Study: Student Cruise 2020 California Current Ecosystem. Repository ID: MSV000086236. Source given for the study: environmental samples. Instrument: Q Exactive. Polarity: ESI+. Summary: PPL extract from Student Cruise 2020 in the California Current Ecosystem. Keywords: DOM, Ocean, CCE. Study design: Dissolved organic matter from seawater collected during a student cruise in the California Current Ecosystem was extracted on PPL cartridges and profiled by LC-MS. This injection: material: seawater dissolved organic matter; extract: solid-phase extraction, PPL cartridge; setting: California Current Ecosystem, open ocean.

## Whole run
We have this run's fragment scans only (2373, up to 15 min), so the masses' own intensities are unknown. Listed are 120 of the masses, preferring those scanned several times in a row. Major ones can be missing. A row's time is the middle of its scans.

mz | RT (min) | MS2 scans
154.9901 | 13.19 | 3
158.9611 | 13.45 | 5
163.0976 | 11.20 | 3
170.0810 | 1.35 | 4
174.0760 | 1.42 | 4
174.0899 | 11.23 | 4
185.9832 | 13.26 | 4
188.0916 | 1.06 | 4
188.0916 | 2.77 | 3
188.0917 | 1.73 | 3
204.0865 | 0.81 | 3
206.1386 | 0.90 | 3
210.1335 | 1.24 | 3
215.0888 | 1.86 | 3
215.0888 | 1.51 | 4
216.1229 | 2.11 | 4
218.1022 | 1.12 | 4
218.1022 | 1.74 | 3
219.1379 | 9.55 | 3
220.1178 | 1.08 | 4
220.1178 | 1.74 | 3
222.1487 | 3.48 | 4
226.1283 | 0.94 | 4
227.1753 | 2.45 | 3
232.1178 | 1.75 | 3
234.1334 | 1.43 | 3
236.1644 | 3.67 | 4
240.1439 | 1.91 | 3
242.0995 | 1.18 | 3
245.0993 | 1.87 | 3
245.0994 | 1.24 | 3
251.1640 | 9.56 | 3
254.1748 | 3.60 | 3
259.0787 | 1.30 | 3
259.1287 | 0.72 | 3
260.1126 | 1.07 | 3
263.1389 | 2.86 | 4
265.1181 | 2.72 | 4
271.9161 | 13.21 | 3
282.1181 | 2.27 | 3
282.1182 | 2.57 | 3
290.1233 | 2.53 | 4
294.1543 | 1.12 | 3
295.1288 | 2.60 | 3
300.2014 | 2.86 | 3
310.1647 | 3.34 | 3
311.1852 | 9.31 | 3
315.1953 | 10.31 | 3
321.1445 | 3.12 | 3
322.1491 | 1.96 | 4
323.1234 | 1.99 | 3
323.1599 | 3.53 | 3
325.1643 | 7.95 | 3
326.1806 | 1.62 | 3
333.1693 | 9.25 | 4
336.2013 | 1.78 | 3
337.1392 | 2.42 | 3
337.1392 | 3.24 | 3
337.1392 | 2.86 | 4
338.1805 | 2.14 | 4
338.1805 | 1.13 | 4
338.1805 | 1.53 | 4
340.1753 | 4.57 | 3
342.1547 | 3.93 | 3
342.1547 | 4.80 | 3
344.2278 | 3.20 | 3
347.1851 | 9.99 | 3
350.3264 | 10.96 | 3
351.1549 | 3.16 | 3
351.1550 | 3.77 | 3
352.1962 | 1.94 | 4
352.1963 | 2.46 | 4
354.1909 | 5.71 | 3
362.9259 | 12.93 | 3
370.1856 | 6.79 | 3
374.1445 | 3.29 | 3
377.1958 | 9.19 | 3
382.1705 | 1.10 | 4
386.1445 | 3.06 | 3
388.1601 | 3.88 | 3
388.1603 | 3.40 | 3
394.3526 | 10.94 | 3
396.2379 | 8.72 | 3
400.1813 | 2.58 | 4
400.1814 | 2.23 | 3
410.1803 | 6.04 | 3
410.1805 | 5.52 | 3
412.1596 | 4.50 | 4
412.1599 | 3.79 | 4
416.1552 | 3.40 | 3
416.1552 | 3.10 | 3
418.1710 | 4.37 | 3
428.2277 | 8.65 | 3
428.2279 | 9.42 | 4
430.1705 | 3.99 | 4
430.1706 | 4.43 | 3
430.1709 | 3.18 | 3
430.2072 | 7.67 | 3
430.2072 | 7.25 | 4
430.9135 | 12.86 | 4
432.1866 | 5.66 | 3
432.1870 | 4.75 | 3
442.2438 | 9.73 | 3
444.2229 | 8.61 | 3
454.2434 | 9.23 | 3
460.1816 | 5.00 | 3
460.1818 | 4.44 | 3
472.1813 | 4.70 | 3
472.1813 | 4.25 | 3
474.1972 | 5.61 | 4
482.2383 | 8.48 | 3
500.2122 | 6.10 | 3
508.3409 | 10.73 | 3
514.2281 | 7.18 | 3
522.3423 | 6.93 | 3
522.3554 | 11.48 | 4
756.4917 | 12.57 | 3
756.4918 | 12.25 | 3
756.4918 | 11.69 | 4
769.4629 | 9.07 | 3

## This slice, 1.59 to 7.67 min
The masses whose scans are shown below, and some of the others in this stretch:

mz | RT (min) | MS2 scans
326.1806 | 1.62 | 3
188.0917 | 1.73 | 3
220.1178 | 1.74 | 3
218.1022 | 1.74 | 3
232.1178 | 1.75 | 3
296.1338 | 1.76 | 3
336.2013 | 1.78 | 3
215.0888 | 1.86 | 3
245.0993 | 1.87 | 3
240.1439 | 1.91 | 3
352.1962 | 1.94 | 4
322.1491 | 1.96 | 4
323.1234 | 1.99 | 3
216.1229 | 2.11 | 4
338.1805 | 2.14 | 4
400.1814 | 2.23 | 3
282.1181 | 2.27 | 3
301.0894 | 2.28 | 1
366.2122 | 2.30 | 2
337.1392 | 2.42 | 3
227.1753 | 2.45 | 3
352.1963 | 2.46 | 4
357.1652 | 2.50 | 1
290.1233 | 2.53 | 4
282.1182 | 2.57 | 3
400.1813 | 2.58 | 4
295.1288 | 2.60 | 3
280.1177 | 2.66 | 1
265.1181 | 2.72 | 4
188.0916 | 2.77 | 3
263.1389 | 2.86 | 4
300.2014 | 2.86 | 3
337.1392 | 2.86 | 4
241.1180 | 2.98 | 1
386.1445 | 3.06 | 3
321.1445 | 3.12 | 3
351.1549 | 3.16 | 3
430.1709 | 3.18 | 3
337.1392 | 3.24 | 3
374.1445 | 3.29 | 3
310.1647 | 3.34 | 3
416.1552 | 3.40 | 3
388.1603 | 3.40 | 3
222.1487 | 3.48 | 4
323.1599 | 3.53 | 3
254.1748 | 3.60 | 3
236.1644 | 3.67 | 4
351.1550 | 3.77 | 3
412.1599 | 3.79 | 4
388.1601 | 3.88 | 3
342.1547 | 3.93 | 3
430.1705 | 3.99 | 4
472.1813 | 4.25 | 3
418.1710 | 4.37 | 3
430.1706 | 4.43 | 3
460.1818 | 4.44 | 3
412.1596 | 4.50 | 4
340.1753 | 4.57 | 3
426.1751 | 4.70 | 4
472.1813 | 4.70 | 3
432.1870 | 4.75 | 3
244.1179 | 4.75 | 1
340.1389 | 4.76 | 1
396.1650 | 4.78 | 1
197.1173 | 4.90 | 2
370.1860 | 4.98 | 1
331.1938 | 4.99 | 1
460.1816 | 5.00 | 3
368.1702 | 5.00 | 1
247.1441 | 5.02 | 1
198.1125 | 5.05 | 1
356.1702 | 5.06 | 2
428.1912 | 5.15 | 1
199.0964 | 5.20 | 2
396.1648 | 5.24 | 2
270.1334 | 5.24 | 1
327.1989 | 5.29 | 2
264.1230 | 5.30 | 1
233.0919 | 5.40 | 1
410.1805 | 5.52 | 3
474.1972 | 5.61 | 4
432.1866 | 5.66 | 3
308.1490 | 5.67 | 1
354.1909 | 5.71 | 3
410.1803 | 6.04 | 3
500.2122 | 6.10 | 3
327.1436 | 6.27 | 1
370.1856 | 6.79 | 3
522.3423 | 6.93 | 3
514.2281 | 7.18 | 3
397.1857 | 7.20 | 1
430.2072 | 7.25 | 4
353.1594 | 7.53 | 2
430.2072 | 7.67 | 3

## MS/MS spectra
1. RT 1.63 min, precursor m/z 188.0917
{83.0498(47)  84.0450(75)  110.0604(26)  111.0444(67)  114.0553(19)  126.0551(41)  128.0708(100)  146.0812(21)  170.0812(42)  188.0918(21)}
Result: Ion formula C8H14NO4+; adduct and structure open. Likely class: Organooxygen compounds. May be an in-source fragment.
Assigned peaks:
- 188.0918 = precursor
- 170.0812 = C8H12NO3+
- 146.0812 = C6H12NO3+
- 128.0708 = C6H10NO2+
- 126.0551 = C6H8NO2+
- 114.0553 = C5H8NO2+
- 111.0444 = C6H7O2+
- 110.0604 = C6H8NO+
- 84.0450 = C4H6NO+
- 83.0498 = C5H7O+

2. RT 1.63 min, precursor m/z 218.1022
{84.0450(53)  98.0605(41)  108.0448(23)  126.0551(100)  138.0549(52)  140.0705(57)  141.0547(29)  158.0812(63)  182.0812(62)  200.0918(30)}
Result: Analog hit: N-Acetyl-D-Mannosamine | CC(=O)NC(C=O)C(O)C(O)C(O)CO | [M+H-H2O]+ | delta +14.0157 | +CH2. That gives C9H16NO5+. The scaffold is a hypothesis.
Assigned peaks:
- 200.0918 = C9H14NO4+
- 182.0812 = C9H12NO3+
- 158.0812 = C7H12NO3+
- 141.0547 = C7H9O3+
- 140.0705 = C7H10NO2+
- 138.0549 = C7H8NO2+
- 126.0551 = C6H8NO2+
- 108.0448 = C6H6NO+
- 98.0605 = C5H8NO+
- 84.0450 = C4H6NO+

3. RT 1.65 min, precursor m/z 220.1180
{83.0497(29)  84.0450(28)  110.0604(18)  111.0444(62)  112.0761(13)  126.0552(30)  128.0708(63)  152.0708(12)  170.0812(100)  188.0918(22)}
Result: Likely formula C9H17NO5 ([M+H]+, ion C9H18NO5+). Likely class: Organooxygen compounds.
Assigned peaks:
- 188.0918 = C8H14NO4+
- 170.0812 = C8H12NO3+
- 152.0708 = C8H10NO2+
- 128.0708 = C6H10NO2+
- 126.0552 = C6H8NO2+
- 112.0761 = C6H10NO+
- 111.0444 = C6H7O2+
- 110.0604 = C6H8NO+
- 84.0450 = C4H6NO+
- 83.0497 = C5H7O+

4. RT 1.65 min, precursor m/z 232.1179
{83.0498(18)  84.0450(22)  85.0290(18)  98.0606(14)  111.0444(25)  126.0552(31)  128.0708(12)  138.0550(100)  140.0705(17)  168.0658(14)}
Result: Ion formula C10H18NO5+; adduct and structure open.
Assigned peaks:
- 168.0658 = C8H10NO3+
- 140.0705 = C7H10NO2+
- 138.0550 = C7H8NO2+
- 128.0708 = C6H10NO2+
- 126.0552 = C6H8NO2+
- 111.0444 = C6H7O2+
- 98.0606 = C5H8NO+
- 85.0290 = C4H5O2+
- 84.0450 = C4H6NO+
- 83.0498 = C5H7O+

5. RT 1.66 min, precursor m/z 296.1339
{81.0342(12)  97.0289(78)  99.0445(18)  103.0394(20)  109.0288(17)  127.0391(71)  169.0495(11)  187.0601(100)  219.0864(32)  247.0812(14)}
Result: Likely formula C11H18O8 ([M+NH4]+, ion C11H22NO8+).
Assigned peaks:
- 247.0812 = C10H15O7+
- 219.0864 = C9H15O6+
- 187.0601 = C8H11O5+
- 169.0495 = C8H9O4+
- 127.0391 = C6H7O3+
- 109.0288 = C6H5O2+
- 103.0394 = C4H7O3+
- 99.0445 = C5H7O2+
- 97.0289 = C5H5O2+
- 81.0342 = C5H5O+

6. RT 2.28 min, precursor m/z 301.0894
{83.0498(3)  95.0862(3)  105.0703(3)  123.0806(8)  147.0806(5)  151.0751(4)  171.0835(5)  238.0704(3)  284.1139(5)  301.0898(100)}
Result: Likely formula C11H18O8 ([M+Na]+, ion C11H18NaO8+). Another ion of the same compound would help confirm this.
Assigned peaks:
- 301.0898 = precursor
- 151.0751 = C9H11O2+
- 147.0806 = C10H11O+
- 123.0806 = C8H11O+
- 105.0703 = C8H9+
- 95.0862 = C7H11+
- 83.0498 = C5H7O+

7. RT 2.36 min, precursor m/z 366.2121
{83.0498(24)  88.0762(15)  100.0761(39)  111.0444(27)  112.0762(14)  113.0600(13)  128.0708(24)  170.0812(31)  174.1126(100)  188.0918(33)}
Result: Likely formula C16H31NO8 ([M+H]+, ion C16H32NO8+). Likely class: Organooxygen compounds.
Assigned peaks:
- 188.0918 = C8H14NO4+
- 174.1126 = C8H16NO3+
- 170.0812 = C8H12NO3+
- 128.0708 = C6H10NO2+
- 113.0600 = C6H9O2+
- 112.0762 = C6H10NO+
- 111.0444 = C6H7O2+
- 100.0761 = C5H10NO+
- 88.0762 = C4H10NO+
- 83.0498 = C5H7O+

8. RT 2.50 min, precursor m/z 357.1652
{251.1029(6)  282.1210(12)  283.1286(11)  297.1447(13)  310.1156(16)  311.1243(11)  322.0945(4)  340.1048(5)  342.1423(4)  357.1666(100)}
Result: Ion formula probably C16H25N2O7+.
Assigned peaks:
- 357.1666 = precursor
- 342.1423 = C15H22N2O7+•
- 311.1243 = C14H19N2O6+
- 297.1447 = C14H21N2O5+
- 282.1210 = C13H18N2O5+•
- 251.1029 = C12H15N2O4+

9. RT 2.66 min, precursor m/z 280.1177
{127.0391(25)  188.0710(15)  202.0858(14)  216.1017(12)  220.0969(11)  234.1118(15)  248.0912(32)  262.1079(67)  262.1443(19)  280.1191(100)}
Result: Ion formula C14H18NO5+; adduct and structure open.
Assigned peaks:
- 280.1191 = precursor
- 262.1079 = C14H16NO4+
- 220.0969 = C12H14NO3+
- 216.1017 = C13H14NO2+
- 188.0710 = C11H10NO2+
- 127.0391 = C6H7O3+

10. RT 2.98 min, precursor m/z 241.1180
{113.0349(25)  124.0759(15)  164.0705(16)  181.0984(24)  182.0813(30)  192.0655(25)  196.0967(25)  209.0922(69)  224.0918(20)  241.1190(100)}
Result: Ion formula C11H17N2O4+; adduct and structure open.
Assigned peaks:
- 241.1190 = precursor
- 224.0918 = C11H14NO4+
- 209.0922 = C10H13N2O3+
- 196.0967 = C10H14NO3+
- 192.0655 = C10H10NO3+
- 182.0813 = C9H12NO3+
- 181.0984 = C9H13N2O2+
- 164.0705 = C9H10NO2+
- 124.0759 = C7H10NO+
- 113.0349 = C4H5N2O2+

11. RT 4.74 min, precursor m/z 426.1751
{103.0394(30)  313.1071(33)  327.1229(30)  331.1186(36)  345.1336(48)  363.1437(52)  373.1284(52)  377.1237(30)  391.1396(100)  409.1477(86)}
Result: Ion formula C20H28NO9+; adduct and structure open.
Assigned peaks:
- 391.1396 = C20H23O8+
- 377.1237 = C19H21O8+
- 373.1284 = C20H21O7+
- 345.1336 = C19H21O6+
- 331.1186 = C18H19O6+
- 327.1229 = C19H19O5+
- 313.1071 = C18H17O5+
- 103.0394 = C4H7O3+

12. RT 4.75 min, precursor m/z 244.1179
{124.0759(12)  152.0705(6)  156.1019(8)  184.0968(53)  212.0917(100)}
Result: Likely formula C11H17NO5 ([M+H]+, ion C11H18NO5+). Likely class: Carboxylic acids and derivatives.
Assigned peaks:
- 212.0917 = C10H14NO4+
- 184.0968 = C9H14NO3+
- 156.1019 = C8H14NO2+
- 152.0705 = C8H10NO2+
- 124.0759 = C7H10NO+

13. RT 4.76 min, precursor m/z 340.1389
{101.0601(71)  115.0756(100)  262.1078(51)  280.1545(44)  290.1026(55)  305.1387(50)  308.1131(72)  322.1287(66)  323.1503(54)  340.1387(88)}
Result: Ion formula C16H22NO7+; adduct and structure open.
Assigned peaks:
- 340.1387 = precursor
- 322.1287 = C16H20NO6+
- 308.1131 = C15H18NO6+
- 290.1026 = C15H16NO5+
- 262.1078 = C14H16NO4+
- 115.0756 = C6H11O2+
- 101.0601 = C5H9O2+

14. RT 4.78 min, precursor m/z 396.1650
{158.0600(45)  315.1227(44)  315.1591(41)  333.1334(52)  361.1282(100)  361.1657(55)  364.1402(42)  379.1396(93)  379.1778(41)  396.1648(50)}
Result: Ion formula C19H26NO8+; adduct and structure open.
Assigned peaks:
- 396.1648 = precursor
- 379.1396 = C19H23O8+
- 364.1402 = C18H22NO7+
- 361.1282 = C19H21O7+
- 333.1334 = C18H21O6+
- 315.1227 = C18H19O5+
- 158.0600 = C10H8NO+

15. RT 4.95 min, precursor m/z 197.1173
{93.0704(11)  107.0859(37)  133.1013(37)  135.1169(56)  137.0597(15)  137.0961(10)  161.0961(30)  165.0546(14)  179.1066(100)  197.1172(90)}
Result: Loliolide, C11H16O3, [M+H]+, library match (level 2). SMILES CC1(C)CC(O)CC2(C)OC(=O)C=C12. Class: Organoheterocyclic compounds > Benzofurans.
Assigned peaks:
- 197.1172 = precursor
- 179.1066 = C11H15O2+
- 161.0961 = C11H13O+
- 137.0961 = C9H13O+
- 137.0597 = C8H9O2+
- 135.1169 = C10H15+
- 133.1013 = C10H13+
- 107.0859 = C8H11+
- 93.0704 = C7H9+

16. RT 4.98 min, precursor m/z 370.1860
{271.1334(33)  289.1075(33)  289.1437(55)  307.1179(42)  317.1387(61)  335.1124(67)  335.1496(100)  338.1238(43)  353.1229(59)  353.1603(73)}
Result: Ion formula C18H28NO7+; adduct and structure open.
Assigned peaks:
- 353.1603 = C18H25O7+
- 335.1496 = C18H23O6+
- 317.1387 = C18H21O5+
- 307.1179 = C16H19O6+
- 289.1437 = C17H21O4+
- 289.1075 = C16H17O5+
- 271.1334 = C17H19O3+

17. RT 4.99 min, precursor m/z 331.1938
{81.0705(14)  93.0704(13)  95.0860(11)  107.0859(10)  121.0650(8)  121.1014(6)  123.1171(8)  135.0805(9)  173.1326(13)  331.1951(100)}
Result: Formula only (level 4): C17H30O4S, [M+H]+.
Assigned peaks:
- 331.1951 = precursor
- 173.1326 = C13H17+
- 135.0805 = C9H11O+
- 123.1171 = C9H15+
- 121.1014 = C9H13+
- 121.0650 = C8H9O+
- 107.0859 = C8H11+
- 95.0860 = C7H11+
- 93.0704 = C7H9+
- 81.0705 = C6H9+

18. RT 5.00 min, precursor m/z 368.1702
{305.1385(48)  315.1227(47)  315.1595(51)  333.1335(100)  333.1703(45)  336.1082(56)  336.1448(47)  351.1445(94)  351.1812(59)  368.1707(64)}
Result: Ion formula C18H26NO7+; adduct and structure open.
Assigned peaks:
- 368.1707 = precursor
- 351.1445 = C18H23O7+
- 336.1448 = C17H22NO6+
- 333.1335 = C18H21O6+
- 315.1227 = C18H19O5+
- 305.1385 = C17H21O5+

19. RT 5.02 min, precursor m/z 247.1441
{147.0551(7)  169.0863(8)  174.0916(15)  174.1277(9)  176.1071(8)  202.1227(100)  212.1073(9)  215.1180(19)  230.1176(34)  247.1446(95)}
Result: Ion formula C14H19N2O2+; adduct and structure open.
Assigned peaks:
- 247.1446 = precursor
- 230.1176 = C14H16NO2+
- 215.1180 = C13H15N2O+
- 212.1073 = C14H14NO+
- 202.1227 = C13H16NO+
- 176.1071 = C11H14NO+
- 174.1277 = C12H16N+
- 174.0916 = C11H12NO+
- 147.0551 = C8H7N2O+

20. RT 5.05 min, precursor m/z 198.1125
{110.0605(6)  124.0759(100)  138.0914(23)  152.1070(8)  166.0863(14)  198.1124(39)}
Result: Likely formula C10H15NO3 ([M+H]+, ion C10H16NO3+).
Assigned peaks:
- 198.1124 = precursor
- 166.0863 = C9H12NO2+
- 152.1070 = C9H14NO+
- 138.0914 = C8H12NO+
- 124.0759 = C7H10NO+
- 110.0605 = C6H8NO+

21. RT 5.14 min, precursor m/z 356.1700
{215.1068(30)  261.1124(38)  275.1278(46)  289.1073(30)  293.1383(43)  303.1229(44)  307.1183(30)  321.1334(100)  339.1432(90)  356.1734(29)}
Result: Ion formula C17H26NO7+; adduct and structure open.
Assigned peaks:
- 356.1734 = precursor
- 321.1334 = C17H21O6+
- 307.1183 = C16H19O6+
- 303.1229 = C17H19O5+
- 293.1383 = C16H21O5+
- 289.1073 = C16H17O5+
- 275.1278 = C16H19O4+
- 261.1124 = C15H17O4+
- 215.1068 = C14H15O2+

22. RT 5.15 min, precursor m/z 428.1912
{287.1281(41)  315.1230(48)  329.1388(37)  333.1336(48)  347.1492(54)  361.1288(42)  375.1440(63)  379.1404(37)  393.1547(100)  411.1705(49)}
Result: Likely formula C20H26O9 ([M+NH4]+, ion C20H30NO9+).
Assigned peaks:
- 393.1547 = C20H25O8+
- 379.1404 = C19H23O8+
- 375.1440 = C20H23O7+
- 361.1288 = C19H21O7+
- 347.1492 = C19H23O6+
- 333.1336 = C18H21O6+
- 329.1388 = C19H21O5+
- 315.1230 = C18H19O5+
- 287.1281 = C17H19O4+

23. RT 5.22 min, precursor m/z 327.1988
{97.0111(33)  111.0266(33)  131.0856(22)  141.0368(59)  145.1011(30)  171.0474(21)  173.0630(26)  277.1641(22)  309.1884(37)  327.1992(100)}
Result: Ion formula C18H31O3S+; adduct and structure open.
Assigned peaks:
- 327.1992 = precursor
- 309.1884 = C18H29O2S+
- 173.0630 = C8H13O2S+
- 171.0474 = C8H11O2S+
- 145.1011 = C11H13+
- 141.0368 = C7H9OS+
- 131.0856 = C10H11+
- 111.0266 = C6H7S+
- 97.0111 = C5H5S+

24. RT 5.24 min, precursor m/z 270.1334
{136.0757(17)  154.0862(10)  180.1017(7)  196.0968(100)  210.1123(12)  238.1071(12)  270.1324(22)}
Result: Ion formula C13H20NO5+; adduct and structure open.
Assigned peaks:
- 270.1324 = precursor
- 210.1123 = C11H16NO3+
- 196.0968 = C10H14NO3+
- 180.1017 = C10H14NO2+
- 154.0862 = C8H12NO2+
- 136.0757 = C8H10NO+

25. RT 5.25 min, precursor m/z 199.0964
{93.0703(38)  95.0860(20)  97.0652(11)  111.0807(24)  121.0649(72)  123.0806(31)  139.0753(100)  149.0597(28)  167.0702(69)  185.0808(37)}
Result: Likely formula C10H14O4 ([M+H]+, ion C10H15O4+).
Assigned peaks:
- 185.0808 = C9H13O4+
- 167.0702 = C9H11O3+
- 149.0597 = C9H9O2+
- 139.0753 = C8H11O2+
- 123.0806 = C8H11O+
- 121.0649 = C8H9O+
- 111.0807 = C7H11O+
- 97.0652 = C6H9O+
- 95.0860 = C7H11+
- 93.0703 = C7H9+

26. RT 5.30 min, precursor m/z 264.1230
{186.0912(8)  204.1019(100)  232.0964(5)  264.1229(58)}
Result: Ion formula C14H18NO4+; adduct and structure open.
Assigned peaks:
- 264.1229 = precursor
- 204.1019 = C12H14NO2+
- 186.0912 = C12H12NO+

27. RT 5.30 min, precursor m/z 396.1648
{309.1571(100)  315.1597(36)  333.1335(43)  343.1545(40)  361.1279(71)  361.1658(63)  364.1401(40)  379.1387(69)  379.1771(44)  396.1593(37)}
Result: Ion formula C19H26NO8+; adduct and structure open.
Assigned peaks:
- 364.1401 = C18H22NO7+
- 333.1335 = C18H21O6+
- 309.1571 = C16H23NO5+•

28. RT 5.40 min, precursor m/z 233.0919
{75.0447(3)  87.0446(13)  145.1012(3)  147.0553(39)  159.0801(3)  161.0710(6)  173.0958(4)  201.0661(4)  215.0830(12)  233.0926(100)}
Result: Likely formula C12H12N2O3 ([M+H]+, ion C12H13N2O3+).
Assigned peaks:
- 233.0926 = precursor
- 215.0830 = C12H11N2O2+
- 201.0661 = C11H9N2O2+
- 161.0710 = C9H9N2O+
- 159.0801 = C11H11O+
- 147.0553 = C8H7N2O+
- 145.1012 = C11H13+
- 87.0446 = C4H7O2+
- 75.0447 = C3H7O2+

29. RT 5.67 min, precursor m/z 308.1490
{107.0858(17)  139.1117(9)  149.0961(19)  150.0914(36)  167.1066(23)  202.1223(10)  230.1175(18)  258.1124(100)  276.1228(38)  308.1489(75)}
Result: Ion formula C16H22NO5+; adduct and structure open.
Assigned peaks:
- 308.1489 = precursor
- 258.1124 = C15H16NO3+
- 230.1175 = C14H16NO2+
- 202.1223 = C13H16NO+
- 167.1066 = C10H15O2+
- 150.0914 = C9H12NO+
- 149.0961 = C10H13O+
- 139.1117 = C9H15O+
- 107.0858 = C8H11+

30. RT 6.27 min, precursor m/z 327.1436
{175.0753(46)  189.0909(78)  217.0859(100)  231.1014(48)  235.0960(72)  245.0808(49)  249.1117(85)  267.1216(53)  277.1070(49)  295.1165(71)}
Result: Likely formula C16H22O7 ([M+H]+, ion C16H23O7+).
Assigned peaks:
- 277.1070 = C15H17O5+
- 245.0808 = C14H13O4+
- 231.1014 = C14H15O3+
- 217.0859 = C13H13O3+
- 189.0909 = C12H13O2+
- 175.0753 = C11H11O2+

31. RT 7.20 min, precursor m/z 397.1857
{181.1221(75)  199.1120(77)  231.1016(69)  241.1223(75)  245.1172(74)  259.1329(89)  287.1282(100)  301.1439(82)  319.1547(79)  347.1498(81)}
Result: Likely formula C20H28O8 ([M+H]+, ion C20H29O8+).
Assigned peaks:
- 347.1498 = C19H23O6+
- 319.1547 = C18H23O5+
- 301.1439 = C18H21O4+
- 287.1282 = C17H19O4+
- 259.1329 = C16H19O3+
- 245.1172 = C15H17O3+
- 231.1016 = C14H15O3+
- 199.1120 = C14H15O+
- 181.1221 = C11H17O2+

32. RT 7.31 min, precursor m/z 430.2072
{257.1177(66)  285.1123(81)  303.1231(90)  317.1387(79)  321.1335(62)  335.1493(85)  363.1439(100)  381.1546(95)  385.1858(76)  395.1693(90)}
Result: Likely formula C20H28O9 ([M+NH4]+, ion C20H32NO9+).
Assigned peaks:
- 385.1858 = C19H29O8+
- 381.1546 = C19H25O8+
- 363.1439 = C19H23O7+
- 335.1493 = C18H23O6+
- 321.1335 = C17H21O6+
- 317.1387 = C18H21O5+
- 303.1231 = C17H19O5+
- 285.1123 = C17H17O4+

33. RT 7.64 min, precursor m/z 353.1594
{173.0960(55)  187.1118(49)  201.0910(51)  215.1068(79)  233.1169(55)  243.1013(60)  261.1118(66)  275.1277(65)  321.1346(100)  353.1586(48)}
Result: Likely formula C18H24O7 ([M+H]+, ion C18H25O7+).
Assigned peaks:
- 353.1586 = precursor
- 321.1346 = C17H21O6+
- 275.1277 = C16H19O4+
- 215.1068 = C14H15O2+
- 201.0910 = C13H13O2+
- 187.1118 = C13H15O+
- 173.0960 = C12H13O+

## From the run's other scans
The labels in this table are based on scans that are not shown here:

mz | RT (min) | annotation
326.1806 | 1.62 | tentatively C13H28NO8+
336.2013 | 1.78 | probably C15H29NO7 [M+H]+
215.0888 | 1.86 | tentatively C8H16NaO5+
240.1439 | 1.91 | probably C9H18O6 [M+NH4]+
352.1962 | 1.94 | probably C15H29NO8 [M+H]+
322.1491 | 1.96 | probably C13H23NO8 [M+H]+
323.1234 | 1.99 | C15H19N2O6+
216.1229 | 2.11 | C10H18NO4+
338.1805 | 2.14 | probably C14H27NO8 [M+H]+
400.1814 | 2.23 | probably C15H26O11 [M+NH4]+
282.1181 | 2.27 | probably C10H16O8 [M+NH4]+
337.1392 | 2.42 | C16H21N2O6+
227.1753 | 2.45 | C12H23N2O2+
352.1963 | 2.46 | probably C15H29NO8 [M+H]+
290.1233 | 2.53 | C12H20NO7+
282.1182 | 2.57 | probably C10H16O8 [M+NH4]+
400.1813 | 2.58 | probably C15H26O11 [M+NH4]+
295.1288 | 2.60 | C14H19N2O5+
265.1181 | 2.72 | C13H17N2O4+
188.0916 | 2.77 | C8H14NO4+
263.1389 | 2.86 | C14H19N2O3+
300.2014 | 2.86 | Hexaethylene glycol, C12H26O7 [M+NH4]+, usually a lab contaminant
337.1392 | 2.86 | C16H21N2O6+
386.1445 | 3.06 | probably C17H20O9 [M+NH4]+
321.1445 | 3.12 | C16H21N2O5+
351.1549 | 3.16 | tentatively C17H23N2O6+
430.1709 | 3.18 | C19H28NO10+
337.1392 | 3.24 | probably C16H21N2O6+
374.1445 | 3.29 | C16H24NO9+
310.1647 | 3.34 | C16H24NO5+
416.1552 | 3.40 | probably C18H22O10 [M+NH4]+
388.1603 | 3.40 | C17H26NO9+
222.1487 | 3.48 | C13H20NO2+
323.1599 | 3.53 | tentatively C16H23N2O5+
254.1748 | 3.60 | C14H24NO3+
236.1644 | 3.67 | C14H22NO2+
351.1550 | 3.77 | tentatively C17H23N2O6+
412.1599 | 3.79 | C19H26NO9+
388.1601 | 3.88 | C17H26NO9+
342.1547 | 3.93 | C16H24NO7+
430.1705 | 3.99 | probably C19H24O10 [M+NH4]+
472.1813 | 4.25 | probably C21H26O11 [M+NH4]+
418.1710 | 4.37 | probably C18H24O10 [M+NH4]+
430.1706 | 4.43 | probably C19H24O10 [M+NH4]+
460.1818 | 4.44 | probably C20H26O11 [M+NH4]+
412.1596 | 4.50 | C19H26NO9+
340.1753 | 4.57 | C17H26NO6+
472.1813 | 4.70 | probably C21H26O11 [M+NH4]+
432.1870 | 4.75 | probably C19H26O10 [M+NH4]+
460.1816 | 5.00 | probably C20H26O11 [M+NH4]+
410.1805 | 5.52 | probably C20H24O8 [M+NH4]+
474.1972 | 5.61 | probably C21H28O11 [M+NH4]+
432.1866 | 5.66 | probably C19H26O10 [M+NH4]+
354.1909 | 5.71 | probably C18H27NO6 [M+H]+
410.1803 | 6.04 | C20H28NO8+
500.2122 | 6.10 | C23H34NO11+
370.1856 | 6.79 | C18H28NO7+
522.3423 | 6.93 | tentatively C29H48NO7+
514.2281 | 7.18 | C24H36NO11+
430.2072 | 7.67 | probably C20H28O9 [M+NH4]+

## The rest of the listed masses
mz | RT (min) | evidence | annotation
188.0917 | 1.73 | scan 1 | C8H14NO4+
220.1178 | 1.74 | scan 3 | probably C9H17NO5 [M+H]+
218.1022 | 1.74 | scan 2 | C9H16NO5+
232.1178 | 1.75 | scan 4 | C10H18NO5+
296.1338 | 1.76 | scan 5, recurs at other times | probably C11H18O8 [M+NH4]+ (perhaps background, or a peak's tail)
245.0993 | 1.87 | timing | probably [M+Na]+ of the molecule that gives 240.1439 (C9H18O6)
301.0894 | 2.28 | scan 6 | probably C11H18O8 [M+Na]+
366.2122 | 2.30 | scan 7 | probably C16H31NO8 [M+H]+
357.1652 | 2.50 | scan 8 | tentatively C16H25N2O7+
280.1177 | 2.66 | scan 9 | C14H18NO5+
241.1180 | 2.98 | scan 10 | C11H17N2O4+
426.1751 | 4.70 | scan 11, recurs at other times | C20H28NO9+ (perhaps background, or a peak's tail)
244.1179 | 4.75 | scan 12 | probably C11H17NO5 [M+H]+
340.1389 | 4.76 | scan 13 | C16H22NO7+
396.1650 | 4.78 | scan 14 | C19H26NO8+
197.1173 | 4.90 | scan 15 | putatively Loliolide, C11H16O3 [M+H]+
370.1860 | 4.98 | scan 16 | C18H28NO7+
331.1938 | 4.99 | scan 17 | probably C17H30O4S [M+H]+
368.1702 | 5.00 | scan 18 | C18H26NO7+
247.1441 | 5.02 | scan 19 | C14H19N2O2+
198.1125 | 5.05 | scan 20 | probably C10H15NO3 [M+H]+
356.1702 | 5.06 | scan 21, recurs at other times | C17H26NO7+ (perhaps background, or a peak's tail)
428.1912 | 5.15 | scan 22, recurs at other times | probably C20H26O9 [M+NH4]+ (perhaps background, or a peak's tail)
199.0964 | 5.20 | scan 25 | probably C10H14O4 [M+H]+
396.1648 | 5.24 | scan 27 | C19H26NO8+
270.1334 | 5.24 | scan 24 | C13H20NO5+
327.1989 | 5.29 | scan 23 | C18H31O3S+
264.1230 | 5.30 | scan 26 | C14H18NO4+
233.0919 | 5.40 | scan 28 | probably C12H12N2O3 [M+H]+
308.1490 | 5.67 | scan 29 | C16H22NO5+
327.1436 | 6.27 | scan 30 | probably C16H22O7 [M+H]+
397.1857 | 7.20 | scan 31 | probably C20H28O8 [M+H]+
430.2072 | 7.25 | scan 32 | probably C20H28O9 [M+NH4]+
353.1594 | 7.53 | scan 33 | probably C18H24O7 [M+H]+

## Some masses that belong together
- At 1.91 min, 2 masses probably come from one molecule, C9H18O6: 240.1439 [M+NH4]+ and 245.0993 [M+Na]+.